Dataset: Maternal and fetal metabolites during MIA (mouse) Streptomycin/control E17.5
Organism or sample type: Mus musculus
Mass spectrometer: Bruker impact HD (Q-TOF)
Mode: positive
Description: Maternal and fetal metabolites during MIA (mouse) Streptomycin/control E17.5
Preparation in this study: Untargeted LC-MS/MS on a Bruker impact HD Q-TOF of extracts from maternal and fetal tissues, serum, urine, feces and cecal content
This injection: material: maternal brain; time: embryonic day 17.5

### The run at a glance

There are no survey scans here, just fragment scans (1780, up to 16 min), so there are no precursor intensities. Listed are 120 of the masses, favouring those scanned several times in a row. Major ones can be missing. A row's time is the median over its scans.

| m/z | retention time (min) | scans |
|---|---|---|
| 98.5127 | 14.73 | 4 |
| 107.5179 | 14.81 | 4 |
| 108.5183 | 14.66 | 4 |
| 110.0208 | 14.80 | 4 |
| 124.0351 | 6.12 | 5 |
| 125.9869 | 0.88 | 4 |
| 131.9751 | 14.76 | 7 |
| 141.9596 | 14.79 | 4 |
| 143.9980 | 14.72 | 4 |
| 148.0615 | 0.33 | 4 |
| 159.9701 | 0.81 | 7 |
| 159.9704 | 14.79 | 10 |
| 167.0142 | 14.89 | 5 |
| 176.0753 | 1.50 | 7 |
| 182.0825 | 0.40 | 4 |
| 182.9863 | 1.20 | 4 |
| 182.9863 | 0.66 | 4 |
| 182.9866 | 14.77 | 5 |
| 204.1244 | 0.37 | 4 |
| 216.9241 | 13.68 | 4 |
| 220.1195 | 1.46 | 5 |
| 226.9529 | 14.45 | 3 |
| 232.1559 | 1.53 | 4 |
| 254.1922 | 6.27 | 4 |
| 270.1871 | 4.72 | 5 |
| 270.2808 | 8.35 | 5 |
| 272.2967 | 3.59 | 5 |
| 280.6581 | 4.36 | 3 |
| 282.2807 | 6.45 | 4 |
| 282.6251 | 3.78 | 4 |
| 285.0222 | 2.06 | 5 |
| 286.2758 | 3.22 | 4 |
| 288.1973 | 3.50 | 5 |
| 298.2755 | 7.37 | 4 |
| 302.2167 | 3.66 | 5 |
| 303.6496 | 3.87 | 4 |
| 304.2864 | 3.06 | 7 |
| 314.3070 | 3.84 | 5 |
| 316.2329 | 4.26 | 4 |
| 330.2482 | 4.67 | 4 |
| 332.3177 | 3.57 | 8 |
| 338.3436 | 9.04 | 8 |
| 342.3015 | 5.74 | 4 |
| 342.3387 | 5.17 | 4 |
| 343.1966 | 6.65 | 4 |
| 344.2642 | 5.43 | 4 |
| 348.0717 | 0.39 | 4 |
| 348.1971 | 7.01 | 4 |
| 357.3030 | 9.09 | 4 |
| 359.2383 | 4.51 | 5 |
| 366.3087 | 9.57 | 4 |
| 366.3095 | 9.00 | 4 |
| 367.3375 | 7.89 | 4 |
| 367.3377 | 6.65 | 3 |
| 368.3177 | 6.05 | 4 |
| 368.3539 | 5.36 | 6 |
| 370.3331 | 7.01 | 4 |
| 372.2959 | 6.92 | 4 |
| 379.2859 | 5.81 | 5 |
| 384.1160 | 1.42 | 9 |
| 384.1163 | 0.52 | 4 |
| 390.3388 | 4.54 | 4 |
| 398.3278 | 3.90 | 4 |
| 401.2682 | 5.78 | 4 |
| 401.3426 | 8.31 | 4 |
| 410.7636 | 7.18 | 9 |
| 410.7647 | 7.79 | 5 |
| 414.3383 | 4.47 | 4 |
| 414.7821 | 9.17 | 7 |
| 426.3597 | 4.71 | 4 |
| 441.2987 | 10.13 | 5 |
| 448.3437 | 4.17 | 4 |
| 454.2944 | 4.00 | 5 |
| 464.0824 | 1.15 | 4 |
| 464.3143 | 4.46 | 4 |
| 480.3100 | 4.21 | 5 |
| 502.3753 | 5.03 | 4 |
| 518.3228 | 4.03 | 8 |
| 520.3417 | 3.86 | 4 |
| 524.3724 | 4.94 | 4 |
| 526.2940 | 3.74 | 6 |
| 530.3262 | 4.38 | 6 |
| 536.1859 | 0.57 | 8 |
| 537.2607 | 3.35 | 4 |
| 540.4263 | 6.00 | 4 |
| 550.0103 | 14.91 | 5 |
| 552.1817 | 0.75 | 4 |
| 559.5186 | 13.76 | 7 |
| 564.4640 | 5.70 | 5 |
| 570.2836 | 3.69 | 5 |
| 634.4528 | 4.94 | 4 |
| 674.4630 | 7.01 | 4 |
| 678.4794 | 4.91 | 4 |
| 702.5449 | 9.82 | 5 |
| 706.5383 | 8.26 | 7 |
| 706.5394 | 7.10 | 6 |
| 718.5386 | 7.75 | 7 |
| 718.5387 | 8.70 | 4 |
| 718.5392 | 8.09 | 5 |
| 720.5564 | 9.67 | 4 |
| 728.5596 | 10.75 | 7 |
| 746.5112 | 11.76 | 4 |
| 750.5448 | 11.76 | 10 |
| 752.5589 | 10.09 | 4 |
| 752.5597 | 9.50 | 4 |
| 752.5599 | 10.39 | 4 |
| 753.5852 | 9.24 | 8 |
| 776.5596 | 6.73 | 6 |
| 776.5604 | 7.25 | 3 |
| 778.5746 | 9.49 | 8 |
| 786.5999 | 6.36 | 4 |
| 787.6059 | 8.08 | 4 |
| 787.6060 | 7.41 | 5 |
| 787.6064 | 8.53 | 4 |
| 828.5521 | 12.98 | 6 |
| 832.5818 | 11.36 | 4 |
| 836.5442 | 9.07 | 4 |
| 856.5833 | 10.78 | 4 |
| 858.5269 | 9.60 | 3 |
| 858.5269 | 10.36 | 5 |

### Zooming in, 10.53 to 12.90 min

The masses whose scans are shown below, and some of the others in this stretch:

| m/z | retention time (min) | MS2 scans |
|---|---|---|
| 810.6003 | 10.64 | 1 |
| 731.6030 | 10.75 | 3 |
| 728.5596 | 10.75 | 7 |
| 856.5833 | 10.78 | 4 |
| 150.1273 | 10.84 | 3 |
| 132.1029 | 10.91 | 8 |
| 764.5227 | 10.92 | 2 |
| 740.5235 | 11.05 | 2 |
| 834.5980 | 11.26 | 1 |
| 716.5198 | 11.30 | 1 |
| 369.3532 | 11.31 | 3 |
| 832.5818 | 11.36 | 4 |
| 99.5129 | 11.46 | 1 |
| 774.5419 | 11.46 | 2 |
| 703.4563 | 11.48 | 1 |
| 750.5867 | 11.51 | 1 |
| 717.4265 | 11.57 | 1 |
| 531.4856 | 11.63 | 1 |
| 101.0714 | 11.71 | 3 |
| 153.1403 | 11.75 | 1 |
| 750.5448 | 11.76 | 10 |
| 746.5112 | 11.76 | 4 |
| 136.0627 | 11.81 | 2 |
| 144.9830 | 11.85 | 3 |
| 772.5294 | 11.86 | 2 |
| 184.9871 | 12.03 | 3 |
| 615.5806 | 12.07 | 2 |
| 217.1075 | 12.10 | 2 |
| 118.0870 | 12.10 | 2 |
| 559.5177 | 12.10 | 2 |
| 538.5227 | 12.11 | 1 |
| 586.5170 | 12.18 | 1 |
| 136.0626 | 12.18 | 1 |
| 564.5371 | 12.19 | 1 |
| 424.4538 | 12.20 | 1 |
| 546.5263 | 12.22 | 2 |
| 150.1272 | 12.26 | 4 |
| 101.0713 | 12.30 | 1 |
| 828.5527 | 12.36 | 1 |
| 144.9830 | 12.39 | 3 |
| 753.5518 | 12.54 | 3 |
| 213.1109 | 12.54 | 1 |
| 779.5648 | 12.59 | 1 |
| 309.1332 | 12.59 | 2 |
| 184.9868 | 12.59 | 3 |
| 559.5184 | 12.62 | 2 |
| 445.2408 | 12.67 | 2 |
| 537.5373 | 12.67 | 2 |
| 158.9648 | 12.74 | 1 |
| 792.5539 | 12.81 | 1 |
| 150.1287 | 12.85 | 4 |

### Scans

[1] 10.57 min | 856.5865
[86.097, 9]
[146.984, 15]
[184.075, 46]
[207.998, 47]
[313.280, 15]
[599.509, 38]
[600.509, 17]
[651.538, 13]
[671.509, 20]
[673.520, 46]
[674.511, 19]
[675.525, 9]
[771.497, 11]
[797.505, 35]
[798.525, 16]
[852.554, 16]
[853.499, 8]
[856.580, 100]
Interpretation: Low-mass fragments fit 86.097 C5H12N+. Formula: undetermined. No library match.

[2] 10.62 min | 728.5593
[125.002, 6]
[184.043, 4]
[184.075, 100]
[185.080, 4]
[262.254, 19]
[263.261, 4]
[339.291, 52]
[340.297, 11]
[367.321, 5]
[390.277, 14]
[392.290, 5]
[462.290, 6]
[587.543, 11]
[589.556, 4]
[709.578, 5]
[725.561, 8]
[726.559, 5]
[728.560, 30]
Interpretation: Composition C41H79NO7P+; not identified further.

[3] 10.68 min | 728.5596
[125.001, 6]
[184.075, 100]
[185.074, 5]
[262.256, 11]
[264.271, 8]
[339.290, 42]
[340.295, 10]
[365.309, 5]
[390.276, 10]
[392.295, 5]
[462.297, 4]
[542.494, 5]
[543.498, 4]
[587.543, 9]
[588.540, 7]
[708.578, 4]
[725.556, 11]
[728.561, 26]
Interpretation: Composition C41H79NO7P+; not identified further.

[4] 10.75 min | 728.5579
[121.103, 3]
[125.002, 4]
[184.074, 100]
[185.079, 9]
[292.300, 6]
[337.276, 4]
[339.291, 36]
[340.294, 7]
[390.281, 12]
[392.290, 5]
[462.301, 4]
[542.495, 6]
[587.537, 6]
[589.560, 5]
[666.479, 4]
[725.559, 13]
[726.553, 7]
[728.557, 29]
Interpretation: Composition C41H79NO7P+; not identified further. A better scan would help confirm this. (p = 0.96).
Peak formulas, by exact mass:
  184.074 = C5H15NO4P+
  292.300 = C20H38N+
  339.291 = C21H39O3+
  390.281 = C27H36NO+
  542.495 = C36H64NO2+
  728.557 = C41H79NO7P+ precursor

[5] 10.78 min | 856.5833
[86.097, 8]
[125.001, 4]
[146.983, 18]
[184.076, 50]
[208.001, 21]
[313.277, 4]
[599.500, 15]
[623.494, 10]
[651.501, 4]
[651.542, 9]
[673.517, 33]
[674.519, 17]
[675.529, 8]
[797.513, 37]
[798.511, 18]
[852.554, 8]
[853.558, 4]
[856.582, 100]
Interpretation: Tentative composition C48H84NNaO8P+. (p = 0.74).
Peak formulas, by exact mass:
  86.097 = C5H12N+
  184.076 = C12H10NO+
  599.500 = C37H68NaO4+
  651.501 = C42H67O5+
  797.513 = C45H75NaO8P+ (loss of C3H9N)
  856.582 = C48H84NNaO8P+ precursor

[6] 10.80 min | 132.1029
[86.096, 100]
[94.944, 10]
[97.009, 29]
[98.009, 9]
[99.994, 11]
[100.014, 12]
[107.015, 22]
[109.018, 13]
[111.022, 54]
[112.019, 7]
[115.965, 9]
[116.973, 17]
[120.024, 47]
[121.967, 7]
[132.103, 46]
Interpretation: C6H14NO2+; most likely C6H13NO2 as [M+H]+. No structure assigned. Much of the strong signal is not assigned to this ion.

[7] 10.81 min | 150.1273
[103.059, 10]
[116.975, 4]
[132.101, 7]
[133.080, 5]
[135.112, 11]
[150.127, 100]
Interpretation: Tentative composition C10H16N+.

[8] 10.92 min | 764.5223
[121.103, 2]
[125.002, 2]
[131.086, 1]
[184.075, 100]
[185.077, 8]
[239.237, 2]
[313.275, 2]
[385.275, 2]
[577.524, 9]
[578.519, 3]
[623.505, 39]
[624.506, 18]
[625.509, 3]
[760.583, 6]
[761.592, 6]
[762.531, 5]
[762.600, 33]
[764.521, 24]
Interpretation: Composition C43H75NO8P+; not identified further. A better scan would help confirm this.

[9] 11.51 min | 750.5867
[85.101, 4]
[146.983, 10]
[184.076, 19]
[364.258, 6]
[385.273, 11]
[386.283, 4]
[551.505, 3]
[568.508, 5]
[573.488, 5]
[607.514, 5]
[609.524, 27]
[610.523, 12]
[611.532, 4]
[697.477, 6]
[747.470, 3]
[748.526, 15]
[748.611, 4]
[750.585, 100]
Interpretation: Low-mass fragments fit 85.101 C6H13+. Formula: undetermined. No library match.

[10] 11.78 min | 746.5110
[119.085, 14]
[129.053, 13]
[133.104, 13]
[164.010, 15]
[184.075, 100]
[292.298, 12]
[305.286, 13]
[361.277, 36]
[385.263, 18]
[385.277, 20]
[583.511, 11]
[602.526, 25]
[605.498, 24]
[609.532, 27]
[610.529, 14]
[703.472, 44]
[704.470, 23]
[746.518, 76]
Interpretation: The ion is best explained as C43H73NO7P+.
Peak formulas, by exact mass:
  119.085 = C9H11+
  184.075 = C5H15NO4P+
  385.263 = C24H35NO3+•
  583.511 = C39H67O3+
  602.526 = C39H70O4+•
  703.472 = C41H68O7P+ (loss of C2H5N)
  704.470 = C40H67NO7P+ (loss of C3H6)
  746.518 = C43H73NO7P+ precursor

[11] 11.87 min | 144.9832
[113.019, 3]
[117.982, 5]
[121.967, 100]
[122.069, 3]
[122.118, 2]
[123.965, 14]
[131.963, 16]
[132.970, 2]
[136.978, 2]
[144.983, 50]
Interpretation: Reads as inorganic or metal-containing ion. (p = 0.80)

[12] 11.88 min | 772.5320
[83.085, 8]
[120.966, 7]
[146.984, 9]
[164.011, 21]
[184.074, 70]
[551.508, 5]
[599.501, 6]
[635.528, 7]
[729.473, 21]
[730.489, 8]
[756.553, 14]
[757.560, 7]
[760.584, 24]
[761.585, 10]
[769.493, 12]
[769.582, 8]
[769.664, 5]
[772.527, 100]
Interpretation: Mass differences fit C3H6 to 730.489. Low-mass fragments fit 83.085 C6H11+. Formula: undetermined. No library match.

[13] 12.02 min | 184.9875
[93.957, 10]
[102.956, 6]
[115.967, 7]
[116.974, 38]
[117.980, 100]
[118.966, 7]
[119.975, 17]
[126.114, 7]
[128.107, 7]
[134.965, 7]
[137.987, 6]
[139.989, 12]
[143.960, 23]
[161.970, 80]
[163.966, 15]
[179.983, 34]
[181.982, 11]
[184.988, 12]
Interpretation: Reads as inorganic or metal-containing ion. (p = 0.80)

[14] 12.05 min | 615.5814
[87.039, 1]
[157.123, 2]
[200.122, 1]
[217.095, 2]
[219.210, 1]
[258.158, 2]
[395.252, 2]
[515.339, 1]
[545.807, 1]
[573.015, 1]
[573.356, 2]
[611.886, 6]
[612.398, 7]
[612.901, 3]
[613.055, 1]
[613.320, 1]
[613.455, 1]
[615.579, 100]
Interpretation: Tentative composition C38H76N2NaO2+. This ion alone may not settle the call.

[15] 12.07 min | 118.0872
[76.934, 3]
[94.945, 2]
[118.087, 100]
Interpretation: Tentative composition C5H12NO2+.

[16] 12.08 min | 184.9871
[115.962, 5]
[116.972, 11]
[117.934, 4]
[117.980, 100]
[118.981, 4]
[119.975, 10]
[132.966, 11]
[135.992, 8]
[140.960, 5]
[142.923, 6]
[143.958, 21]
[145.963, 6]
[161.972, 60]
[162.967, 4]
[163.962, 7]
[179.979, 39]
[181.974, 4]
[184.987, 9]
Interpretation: Reads as inorganic or metal-containing ion. (p = 0.80)

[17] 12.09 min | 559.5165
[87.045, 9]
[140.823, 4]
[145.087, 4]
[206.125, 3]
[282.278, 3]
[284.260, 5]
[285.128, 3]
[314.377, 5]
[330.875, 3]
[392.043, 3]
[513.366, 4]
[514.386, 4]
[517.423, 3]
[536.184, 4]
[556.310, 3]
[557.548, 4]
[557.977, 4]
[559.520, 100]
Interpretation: Low-mass fragments fit 145.087 C7H13O3+, 87.045 C4H7O2+. Formula: undetermined. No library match.

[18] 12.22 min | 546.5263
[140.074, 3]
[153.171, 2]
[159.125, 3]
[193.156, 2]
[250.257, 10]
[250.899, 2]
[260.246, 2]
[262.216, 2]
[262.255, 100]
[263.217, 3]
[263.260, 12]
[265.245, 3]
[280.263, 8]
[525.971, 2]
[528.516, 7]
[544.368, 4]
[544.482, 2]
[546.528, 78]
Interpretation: A weak lead: Cer 36:2;O2, C36H69NO3, [M+H-H2O]+. A better scan would help confirm this. (p = 0.55).
Peak formulas, by exact mass:
  262.255 = C18H32N+
  280.263 = C18H34NO+
  528.516 = C36H66NO+ (loss of H2O)
  546.528 = C36H68NO2+ precursor

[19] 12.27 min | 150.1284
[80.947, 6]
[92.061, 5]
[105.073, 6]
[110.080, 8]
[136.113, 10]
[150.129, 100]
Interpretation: Composition C10H16N+; not identified further.

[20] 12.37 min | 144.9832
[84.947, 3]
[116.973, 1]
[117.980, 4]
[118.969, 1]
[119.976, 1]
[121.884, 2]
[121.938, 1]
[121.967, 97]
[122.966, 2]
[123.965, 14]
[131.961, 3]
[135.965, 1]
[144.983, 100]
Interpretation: Reads as inorganic or metal-containing ion. (p = 0.80)

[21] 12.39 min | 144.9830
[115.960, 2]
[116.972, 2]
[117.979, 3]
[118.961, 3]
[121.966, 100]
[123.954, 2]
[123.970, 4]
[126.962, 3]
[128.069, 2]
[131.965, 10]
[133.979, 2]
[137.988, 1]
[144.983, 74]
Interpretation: Reads as inorganic or metal-containing ion. (p = 0.80)

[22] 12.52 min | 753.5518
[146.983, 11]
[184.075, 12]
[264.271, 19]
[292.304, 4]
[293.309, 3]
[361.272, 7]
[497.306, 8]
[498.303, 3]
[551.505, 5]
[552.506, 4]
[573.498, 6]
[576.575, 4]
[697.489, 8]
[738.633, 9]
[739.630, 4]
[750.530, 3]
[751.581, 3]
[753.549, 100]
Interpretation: Mass differences fit C4H8 to 697.489. Formula: undetermined. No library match.

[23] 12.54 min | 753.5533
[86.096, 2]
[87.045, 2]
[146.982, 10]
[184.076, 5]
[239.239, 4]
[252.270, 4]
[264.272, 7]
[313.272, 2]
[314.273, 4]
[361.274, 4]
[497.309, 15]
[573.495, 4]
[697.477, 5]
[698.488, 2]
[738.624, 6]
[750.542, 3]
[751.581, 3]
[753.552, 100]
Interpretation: Low-mass fragments fit 87.045 C4H7O2+, 86.096 C5H12N+. Formula: undetermined. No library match.

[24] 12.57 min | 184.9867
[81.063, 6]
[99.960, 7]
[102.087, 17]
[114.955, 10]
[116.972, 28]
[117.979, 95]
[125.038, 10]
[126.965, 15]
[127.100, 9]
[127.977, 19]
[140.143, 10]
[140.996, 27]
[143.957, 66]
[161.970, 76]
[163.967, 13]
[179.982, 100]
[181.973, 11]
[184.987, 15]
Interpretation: Reads as inorganic or metal-containing ion. (p = 0.80)

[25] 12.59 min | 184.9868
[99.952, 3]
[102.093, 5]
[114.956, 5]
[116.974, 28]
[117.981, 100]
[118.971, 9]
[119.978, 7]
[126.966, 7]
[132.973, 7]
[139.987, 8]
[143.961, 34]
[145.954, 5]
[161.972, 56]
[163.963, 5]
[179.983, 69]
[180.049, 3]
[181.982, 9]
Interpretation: Reads as inorganic or metal-containing ion. (p = 0.80)

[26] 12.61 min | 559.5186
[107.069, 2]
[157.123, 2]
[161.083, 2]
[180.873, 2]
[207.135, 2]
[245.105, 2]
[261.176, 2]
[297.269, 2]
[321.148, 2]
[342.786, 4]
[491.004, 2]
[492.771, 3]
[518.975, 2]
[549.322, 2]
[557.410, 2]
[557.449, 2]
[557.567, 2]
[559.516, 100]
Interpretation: Composition C34H68N2NaO2+; not identified further. This ion alone may not settle the call.

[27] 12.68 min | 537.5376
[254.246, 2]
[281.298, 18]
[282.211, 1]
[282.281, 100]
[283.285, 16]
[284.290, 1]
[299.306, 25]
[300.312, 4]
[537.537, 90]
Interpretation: [M+H]+ of C34H68N2O2; a weak lead is N-[2-(hexadecanoylamino)ethyl]hexadecanamide, CCCCCCCCCCCCCCCC(=O)NCCNC(=O)CCCCCCCCCCCCCCC or something close to it. (p = 0.51).
Ranked candidates for C34H68N2O2 [M+H]+:
  N-[2-(hexadecanoylamino)ethyl]hexadecanamide, CCCCCCCCCCCCCCCC(=O)NCCNC(=O)CCCCCCCCCCCCCCC (0.40)
  none of these (0.60)
Peak formulas, by exact mass:
  282.281 = C18H36NO+
  299.306 = C18H39N2O+
  537.537 = C34H69N2O2+ precursor

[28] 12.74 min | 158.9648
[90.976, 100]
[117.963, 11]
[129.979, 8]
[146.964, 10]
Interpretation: Reads as salt cluster ion. (p = 0.65)

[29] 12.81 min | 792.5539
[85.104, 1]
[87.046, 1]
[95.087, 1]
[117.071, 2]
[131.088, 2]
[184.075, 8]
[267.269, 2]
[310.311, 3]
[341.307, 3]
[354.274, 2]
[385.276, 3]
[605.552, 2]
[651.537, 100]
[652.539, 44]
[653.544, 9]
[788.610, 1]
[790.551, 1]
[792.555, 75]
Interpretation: Composition C45H79NO8P+; not identified further. (p = 1.00). Class: Glycerophospholipids.
Peak formulas, by exact mass:
  184.075 = C12H10NO+
  651.537 = C43H71O4+
  792.555 = C45H79NO8P+ precursor

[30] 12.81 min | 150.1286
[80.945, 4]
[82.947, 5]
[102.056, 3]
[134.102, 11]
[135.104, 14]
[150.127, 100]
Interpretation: Tentative composition C10H16N+. A better scan would help confirm this.

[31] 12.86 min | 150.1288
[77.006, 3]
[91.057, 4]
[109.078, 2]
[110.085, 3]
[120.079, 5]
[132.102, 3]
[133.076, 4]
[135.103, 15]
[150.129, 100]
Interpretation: Tentative composition C10H16N+. A better scan would help confirm this.

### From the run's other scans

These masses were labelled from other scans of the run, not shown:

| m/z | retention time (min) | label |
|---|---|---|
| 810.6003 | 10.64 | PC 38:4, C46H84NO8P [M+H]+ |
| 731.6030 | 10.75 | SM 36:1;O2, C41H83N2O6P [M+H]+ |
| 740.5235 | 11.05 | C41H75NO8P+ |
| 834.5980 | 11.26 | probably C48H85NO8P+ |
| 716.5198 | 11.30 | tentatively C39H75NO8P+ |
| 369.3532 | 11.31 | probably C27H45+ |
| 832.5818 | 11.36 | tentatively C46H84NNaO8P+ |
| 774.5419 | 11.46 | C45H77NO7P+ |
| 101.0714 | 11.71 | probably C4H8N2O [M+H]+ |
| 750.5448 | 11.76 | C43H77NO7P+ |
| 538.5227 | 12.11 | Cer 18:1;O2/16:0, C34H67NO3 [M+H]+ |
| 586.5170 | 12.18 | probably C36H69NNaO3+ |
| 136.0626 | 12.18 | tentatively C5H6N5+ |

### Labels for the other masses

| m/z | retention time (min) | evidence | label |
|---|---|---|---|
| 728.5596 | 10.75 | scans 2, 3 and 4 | probably C41H79NO7P+ |
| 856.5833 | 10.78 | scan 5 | tentatively C48H84NNaO8P+ |
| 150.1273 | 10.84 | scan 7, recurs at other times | tentatively C10H16N+ (perhaps background, or a peak's tail) |
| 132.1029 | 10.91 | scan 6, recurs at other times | probably C6H13NO2 [M+H]+ (the spectrum may be mixed) (perhaps background, or a peak's tail) |
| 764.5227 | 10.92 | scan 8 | probably C43H75NO8P+ |
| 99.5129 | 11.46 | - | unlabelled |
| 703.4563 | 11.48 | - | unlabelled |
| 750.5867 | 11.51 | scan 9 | unlabelled |
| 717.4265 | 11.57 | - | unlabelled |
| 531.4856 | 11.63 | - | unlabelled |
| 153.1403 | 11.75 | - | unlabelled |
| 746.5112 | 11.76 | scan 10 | C43H73NO7P+ |
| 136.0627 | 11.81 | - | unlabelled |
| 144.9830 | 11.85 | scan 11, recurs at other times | probably an inorganic or metal-containing ion (perhaps background, or a peak's tail) |
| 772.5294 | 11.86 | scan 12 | unlabelled |
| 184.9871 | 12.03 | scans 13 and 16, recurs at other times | probably an inorganic or metal-containing ion (perhaps background, or a peak's tail) |
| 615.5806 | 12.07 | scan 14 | tentatively C38H76N2NaO2+ |
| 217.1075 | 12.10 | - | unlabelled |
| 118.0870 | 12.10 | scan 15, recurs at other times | tentatively C5H12NO2+ (perhaps background, or a peak's tail) |
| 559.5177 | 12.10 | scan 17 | unlabelled |
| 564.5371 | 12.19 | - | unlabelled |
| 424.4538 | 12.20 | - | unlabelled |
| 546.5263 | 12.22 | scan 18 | tentatively Cer 36:2;O2, C36H69NO3 [M+H-H2O]+ |
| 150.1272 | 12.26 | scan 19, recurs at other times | probably C10H16N+ (perhaps background, or a peak's tail) |
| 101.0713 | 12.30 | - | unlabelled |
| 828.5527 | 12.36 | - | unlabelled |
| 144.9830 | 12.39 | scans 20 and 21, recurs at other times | probably an inorganic or metal-containing ion (perhaps background, or a peak's tail) |
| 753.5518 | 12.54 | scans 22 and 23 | unlabelled |
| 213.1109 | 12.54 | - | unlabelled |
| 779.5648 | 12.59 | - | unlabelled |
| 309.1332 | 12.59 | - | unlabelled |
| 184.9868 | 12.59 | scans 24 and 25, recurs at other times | probably an inorganic or metal-containing ion (perhaps background, or a peak's tail) |
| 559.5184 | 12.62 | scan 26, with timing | probably [M+Na]+ of the molecule that gives 537.5373 (tentatively N-[2-(hexadecanoylamino)ethyl]hexadecanamide or an isomer), usually a lab contaminant |
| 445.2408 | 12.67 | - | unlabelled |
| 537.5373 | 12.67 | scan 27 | tentatively N-[2-(hexadecanoylamino)ethyl]hexadecanamide or an isomer, C34H68N2O2 [M+H]+, usually a lab contaminant |
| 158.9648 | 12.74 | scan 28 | probably a salt cluster ion |
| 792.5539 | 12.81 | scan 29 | C45H79NO8P+ |
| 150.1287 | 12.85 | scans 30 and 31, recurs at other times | tentatively C10H16N+ (perhaps background, or a peak's tail) |

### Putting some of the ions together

- At 12.67 min, 2 masses probably come from one molecule, tentatively N-[2-(hexadecanoylamino)ethyl]hexadecanamide or an isomer (C34H68N2O2), usually a lab contaminant: 537.5373 [M+H]+ and 559.5184 [M+Na]+.